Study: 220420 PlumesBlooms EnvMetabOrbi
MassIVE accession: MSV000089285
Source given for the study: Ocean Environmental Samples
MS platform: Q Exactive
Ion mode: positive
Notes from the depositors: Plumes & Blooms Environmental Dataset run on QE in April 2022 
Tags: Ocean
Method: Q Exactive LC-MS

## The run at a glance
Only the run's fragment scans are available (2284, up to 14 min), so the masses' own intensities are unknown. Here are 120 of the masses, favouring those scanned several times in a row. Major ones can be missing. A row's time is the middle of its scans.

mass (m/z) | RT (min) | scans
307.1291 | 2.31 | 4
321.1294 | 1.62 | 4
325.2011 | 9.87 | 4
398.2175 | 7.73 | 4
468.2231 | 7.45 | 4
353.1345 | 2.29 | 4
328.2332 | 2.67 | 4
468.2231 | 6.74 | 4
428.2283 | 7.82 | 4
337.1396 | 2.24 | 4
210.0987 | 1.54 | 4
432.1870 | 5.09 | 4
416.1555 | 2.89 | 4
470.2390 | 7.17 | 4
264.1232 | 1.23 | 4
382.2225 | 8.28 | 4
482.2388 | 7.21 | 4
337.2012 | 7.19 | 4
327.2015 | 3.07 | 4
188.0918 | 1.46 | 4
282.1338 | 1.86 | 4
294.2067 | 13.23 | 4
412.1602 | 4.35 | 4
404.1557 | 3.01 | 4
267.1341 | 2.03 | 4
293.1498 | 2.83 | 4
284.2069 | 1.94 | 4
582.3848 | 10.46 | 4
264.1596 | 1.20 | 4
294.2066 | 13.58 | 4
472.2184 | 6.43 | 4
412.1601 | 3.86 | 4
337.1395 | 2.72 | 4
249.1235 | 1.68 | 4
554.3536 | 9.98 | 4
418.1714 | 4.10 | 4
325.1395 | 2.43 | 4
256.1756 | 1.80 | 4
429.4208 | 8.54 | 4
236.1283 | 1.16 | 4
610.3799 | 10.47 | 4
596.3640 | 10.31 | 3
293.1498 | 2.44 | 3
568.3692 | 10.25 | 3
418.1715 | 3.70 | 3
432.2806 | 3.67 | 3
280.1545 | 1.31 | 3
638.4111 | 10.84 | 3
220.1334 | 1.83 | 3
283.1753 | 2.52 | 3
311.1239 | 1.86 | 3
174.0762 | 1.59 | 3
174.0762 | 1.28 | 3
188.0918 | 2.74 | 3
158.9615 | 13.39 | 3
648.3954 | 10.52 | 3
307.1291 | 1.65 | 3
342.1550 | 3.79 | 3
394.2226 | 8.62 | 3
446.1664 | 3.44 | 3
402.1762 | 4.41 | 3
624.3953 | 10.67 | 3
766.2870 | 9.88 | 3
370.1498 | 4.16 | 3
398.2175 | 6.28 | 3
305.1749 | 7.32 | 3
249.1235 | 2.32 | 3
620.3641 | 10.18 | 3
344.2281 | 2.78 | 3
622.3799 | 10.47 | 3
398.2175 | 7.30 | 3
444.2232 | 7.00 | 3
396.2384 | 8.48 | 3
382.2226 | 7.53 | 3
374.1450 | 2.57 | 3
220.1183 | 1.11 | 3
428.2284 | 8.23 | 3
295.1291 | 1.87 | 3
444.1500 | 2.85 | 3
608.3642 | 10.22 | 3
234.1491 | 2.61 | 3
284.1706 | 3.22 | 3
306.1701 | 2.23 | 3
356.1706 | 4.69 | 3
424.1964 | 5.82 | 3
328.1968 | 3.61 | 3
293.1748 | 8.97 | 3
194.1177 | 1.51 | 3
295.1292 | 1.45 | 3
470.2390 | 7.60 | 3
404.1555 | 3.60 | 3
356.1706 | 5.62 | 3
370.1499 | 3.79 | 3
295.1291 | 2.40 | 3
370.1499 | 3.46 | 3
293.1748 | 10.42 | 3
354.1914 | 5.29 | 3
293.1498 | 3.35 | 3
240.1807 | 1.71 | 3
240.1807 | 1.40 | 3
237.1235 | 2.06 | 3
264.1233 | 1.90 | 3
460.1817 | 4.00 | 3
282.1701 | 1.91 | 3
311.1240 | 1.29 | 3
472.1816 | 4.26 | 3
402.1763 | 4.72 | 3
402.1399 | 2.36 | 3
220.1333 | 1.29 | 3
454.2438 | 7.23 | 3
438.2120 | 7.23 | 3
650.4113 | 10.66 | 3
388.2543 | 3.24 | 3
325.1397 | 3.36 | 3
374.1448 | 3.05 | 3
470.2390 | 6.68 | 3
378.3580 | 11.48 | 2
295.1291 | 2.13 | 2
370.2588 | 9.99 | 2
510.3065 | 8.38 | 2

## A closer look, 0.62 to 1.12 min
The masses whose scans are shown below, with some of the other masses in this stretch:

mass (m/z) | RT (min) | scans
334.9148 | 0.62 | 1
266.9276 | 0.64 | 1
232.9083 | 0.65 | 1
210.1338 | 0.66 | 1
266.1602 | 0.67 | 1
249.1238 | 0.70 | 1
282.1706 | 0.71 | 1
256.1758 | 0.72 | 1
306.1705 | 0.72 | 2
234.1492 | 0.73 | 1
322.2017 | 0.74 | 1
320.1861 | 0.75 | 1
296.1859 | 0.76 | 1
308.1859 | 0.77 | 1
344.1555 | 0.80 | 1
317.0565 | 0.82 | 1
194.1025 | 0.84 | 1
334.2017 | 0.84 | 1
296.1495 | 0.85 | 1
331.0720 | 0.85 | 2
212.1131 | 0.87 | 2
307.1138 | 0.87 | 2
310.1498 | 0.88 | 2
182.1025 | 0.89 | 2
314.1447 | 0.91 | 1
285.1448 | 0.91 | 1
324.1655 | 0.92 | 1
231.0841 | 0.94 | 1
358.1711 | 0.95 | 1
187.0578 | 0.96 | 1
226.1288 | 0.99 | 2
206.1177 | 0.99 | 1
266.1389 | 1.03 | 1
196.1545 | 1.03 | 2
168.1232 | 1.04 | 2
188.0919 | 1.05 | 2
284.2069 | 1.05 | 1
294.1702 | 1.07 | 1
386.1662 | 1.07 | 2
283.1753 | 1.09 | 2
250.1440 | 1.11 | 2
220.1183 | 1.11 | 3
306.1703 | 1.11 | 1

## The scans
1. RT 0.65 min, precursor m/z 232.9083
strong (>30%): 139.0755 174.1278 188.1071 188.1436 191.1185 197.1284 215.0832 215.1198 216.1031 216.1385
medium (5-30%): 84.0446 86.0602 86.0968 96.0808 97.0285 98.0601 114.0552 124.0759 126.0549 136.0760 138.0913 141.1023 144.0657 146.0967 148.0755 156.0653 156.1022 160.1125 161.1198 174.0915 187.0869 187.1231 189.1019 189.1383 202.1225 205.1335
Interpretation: No annotation.

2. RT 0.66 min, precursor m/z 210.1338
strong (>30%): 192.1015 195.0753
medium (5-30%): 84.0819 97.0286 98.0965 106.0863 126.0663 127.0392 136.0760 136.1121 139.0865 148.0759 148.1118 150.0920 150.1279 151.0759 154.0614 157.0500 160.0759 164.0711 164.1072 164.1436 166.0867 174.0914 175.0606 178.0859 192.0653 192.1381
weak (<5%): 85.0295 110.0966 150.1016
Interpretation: Ion formula C8H20NO5+; adduct and structure open. This ion alone may not settle the call.

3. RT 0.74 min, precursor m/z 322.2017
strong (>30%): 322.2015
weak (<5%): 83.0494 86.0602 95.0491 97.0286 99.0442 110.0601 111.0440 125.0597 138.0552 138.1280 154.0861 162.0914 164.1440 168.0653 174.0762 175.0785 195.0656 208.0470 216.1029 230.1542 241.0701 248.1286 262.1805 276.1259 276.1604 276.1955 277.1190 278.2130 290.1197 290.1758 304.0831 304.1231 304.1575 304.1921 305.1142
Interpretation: Precursor loses H2O to 304.1921, CH4O to 290.1758, CO2 to 278.2130, C2H6O to 276.1604. Best ion formula, uncertain: C18H28NO4+.

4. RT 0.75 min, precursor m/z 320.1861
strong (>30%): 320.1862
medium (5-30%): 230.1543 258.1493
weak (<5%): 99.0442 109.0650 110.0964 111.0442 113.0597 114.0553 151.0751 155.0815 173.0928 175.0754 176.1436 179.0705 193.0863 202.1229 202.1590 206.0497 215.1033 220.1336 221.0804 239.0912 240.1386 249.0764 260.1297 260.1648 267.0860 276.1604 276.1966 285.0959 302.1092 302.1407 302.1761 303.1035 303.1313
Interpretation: Precursor loses H2O to 302.1761. Fragments: 258.1493 C16H20NO2+, 230.1543 C15H20NO+. Best ion formula, uncertain: C18H26NO4+.

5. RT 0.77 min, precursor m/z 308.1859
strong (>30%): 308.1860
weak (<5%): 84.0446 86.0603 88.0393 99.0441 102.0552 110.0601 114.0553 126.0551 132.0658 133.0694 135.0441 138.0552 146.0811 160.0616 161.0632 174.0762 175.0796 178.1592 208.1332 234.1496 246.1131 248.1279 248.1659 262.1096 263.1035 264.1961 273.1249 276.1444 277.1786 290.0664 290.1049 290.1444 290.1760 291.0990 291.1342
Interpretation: Precursor loses H2O to 290.1760, CO2 to 264.1961, C2H4O2 to 248.1659. Best ion formula, uncertain: C17H26NO4+. A better scan would help confirm this.

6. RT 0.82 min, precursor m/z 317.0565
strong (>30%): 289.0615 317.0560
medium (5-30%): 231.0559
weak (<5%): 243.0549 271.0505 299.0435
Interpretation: Precursor loses CO to 289.0615, C3H2O3 to 231.0559.

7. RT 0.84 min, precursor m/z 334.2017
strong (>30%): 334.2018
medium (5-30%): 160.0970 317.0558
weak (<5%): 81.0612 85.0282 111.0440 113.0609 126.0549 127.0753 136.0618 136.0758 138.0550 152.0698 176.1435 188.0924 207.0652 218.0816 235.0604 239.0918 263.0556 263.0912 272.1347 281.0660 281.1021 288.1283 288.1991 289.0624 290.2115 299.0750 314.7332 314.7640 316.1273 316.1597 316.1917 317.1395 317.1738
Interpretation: Precursor loses H2O to 316.1917, CO2 to 290.2115. Assigned ions: 316.1917 C19H26NO3+, 290.2115 C18H28NO2+, 176.1435 C12H18N+, 160.0970 C7H14NO3+, 126.0549 C6H8NO2+, 111.0440 C6H7O2+. Best ion formula, uncertain: C19H28NO4+.

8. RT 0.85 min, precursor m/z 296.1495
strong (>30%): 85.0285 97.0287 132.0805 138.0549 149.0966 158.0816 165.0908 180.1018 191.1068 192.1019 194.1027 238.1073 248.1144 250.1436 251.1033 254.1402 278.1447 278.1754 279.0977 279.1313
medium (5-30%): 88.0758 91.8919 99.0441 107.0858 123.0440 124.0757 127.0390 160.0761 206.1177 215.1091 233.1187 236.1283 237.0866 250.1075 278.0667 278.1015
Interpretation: Precursor loses C2H2O to 254.1402, CH2O2 to 250.1436, C2H6O to 250.1075, C2H4O2 to 236.1283. Assigned product ions: 250.1436 C14H20NO3+, 180.1018 C10H14NO2+, 165.0908 C10H13O2+. Best ion formula, uncertain: C15H22NO5+.

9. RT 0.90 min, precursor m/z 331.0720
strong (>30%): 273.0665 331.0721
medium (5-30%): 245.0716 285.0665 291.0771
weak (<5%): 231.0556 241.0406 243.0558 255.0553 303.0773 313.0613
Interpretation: Likely iron adduct ion: FeC12H21NO6+.

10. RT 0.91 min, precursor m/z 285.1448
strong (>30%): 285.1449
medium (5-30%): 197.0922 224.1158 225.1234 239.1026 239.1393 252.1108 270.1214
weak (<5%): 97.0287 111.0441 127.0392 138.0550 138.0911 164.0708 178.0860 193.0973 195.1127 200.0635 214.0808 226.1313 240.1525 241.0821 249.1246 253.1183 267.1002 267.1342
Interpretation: Precursor loses CH4O to 253.1183, CH2O2 to 239.1393, C2H6O to 239.1026, C2H4O2 to 225.1234. Likely Palythene, CC=CNC1=C(OC)C(=NCC(=O)O)CC(O)(CO)C1 (C13H20N2O5, [M+H]+). Class: Carboxylic acids and derivatives.
Chance of each structure for C13H20N2O5 [M+H]+: Palythene, CC=CNC1=C(OC)C(=NCC(=O)O)CC(O)(CO)C1, p=76%; none of these, p=24%

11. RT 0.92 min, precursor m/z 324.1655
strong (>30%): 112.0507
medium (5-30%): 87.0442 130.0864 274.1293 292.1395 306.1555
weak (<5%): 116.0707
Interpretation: Precursor loses H2O to 306.1555, CH4O to 292.1395. Ion formula C13H26NO8+; adduct and structure open. A better scan would help confirm this.

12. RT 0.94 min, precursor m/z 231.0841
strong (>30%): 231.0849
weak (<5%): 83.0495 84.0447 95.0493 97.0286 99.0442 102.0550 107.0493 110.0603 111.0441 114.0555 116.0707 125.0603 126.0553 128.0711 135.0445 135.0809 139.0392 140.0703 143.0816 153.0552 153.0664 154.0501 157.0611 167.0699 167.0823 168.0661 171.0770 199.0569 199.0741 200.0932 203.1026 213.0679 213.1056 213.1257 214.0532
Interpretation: Precursor loses CH4O to 199.0569. Best ion formula, uncertain: C8H16NaO6+. A better scan would help confirm this.

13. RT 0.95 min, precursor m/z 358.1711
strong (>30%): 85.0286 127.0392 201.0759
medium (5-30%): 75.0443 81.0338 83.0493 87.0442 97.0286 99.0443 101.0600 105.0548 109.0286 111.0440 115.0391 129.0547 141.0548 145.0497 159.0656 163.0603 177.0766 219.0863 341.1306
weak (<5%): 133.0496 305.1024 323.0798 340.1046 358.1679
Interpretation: Likely formula C13H24O10 ([M+NH4]+, ion C13H28NO10+). Class: Organooxygen compounds. A better scan would help confirm this.

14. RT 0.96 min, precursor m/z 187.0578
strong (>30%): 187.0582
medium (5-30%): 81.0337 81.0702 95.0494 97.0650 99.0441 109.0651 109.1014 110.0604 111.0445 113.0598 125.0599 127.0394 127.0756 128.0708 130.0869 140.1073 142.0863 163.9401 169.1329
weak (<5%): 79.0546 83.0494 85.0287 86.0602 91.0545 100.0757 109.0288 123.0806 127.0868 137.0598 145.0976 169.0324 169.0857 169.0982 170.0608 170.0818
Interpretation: Assigned ions: 127.0394 C6H7O3+, 99.0441 C5H7O2+, 95.0494 C6H7O+. Likely formula C6H12O5 ([M+Na]+, ion C6H12NaO5+).

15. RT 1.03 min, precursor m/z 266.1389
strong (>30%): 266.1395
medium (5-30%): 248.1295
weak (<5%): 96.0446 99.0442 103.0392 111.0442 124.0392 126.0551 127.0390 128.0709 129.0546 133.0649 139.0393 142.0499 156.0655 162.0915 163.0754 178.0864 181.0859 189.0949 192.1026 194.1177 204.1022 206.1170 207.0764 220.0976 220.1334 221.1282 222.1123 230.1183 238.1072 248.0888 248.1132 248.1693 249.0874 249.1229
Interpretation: Precursor loses H2O to 248.1295, CH2O2 to 220.1334, C2H6O to 220.0976, C2H4O2 to 206.1170. Assigned ions: 220.1334 C13H18NO2+, 206.1170 C12H16NO2+, 181.0859 C10H13O3+, 163.0754 C10H11O2+, 133.0649 C9H9O+, 128.0709 C6H10NO2+. Ion formula C14H20NO4+; adduct and structure open.

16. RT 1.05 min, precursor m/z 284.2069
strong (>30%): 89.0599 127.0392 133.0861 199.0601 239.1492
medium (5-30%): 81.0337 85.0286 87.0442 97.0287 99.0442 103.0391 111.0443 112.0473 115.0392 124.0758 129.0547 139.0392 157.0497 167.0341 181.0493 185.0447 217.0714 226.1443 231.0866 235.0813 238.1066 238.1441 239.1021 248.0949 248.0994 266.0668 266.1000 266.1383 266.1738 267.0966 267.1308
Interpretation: Precursor loses C2H7N to 239.1492. Peaks explained: 239.1492 C10H23O6+, 127.0392 C6H7O3+. Likely formula C12H26O6 ([M+NH4]+, ion C12H30NO6+).

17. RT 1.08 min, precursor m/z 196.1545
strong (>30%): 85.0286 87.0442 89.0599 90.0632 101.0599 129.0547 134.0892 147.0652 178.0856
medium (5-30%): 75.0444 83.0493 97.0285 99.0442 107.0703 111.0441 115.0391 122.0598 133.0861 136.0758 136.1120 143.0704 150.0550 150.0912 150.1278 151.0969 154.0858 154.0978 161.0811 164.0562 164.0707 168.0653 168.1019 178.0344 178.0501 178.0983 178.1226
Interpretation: Precursor loses C2H7N to 151.0969. Assigned ions: 101.0599 C5H9O2+, 89.0599 C4H9O2+. Best ion formula, uncertain: C8H22NO4+.

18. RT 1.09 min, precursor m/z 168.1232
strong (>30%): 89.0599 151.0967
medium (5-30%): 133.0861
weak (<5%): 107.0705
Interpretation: Precursor loses NH3 to 151.0967, H2O + NH3 to 133.0861. Peaks explained: 151.0967 C6H15O4+, 133.0861 C6H13O3+, 89.0599 C4H9O2+. Likely Triethylene glycol, OCCOCCOCCO (C6H14O4, [M+NH4]+).
Chance of each structure for C6H14O4 [M+NH4]+: Triethylene glycol, OCCOCCOCCO, p=81%; none of these, p=19%

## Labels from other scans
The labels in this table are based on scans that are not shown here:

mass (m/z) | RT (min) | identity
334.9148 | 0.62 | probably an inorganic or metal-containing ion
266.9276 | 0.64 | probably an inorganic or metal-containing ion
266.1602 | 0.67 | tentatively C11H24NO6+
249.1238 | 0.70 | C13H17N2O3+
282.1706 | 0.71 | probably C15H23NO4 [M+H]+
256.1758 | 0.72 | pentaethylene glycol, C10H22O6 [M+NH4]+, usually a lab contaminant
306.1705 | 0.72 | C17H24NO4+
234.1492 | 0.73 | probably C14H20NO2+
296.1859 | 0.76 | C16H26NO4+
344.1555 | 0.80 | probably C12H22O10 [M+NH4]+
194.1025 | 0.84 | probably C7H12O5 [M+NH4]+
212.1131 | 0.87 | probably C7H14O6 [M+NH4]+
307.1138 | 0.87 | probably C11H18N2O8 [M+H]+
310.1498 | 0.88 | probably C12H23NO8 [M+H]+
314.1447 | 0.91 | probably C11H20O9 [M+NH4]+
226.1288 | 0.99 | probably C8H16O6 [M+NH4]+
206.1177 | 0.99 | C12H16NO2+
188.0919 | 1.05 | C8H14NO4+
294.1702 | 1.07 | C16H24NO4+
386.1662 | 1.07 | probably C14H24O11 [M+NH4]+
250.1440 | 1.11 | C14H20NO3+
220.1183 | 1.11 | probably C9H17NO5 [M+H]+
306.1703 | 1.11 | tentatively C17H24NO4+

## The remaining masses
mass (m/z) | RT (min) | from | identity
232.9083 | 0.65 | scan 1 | unlabelled
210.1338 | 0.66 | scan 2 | probably C8H20NO5+
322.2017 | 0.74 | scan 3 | tentatively C18H28NO4+
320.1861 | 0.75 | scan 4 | tentatively C18H26NO4+
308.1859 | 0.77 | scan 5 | tentatively C17H26NO4+
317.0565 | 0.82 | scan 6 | unlabelled
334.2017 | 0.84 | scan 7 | tentatively C19H28NO4+
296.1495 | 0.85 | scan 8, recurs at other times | tentatively C15H22NO5+ (perhaps background, or a peak's tail)
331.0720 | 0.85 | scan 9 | probably an iron adduct ion
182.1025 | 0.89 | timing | probably [M+NH4]+ of the molecule that gives 187.0578 (C6H12O5)
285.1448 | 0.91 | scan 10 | likely Palythene, C13H20N2O5 [M+H]+
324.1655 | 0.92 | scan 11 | probably C13H26NO8+
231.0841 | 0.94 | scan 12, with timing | probably [M+Na]+ of the molecule that gives 226.1288 (C8H16O6)
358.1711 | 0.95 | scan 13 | probably C13H24O10 [M+NH4]+
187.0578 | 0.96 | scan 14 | probably C6H12O5 [M+Na]+
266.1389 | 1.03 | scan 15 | C14H20NO4+
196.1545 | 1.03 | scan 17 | tentatively C8H22NO4+
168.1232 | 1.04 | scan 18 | likely Triethylene glycol, C6H14O4 [M+NH4]+, usually a lab contaminant
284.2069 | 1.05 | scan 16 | probably C12H26O6 [M+NH4]+
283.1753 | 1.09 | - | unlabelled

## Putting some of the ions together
- At 0.96 min, 2 masses probably come from one molecule, C6H12O5: 187.0578 [M+Na]+ and 182.1025 [M+NH4]+.
- At 0.99 min, 2 masses probably come from one molecule, C8H16O6: 226.1288 [M+NH4]+ and 231.0841 [M+Na]+.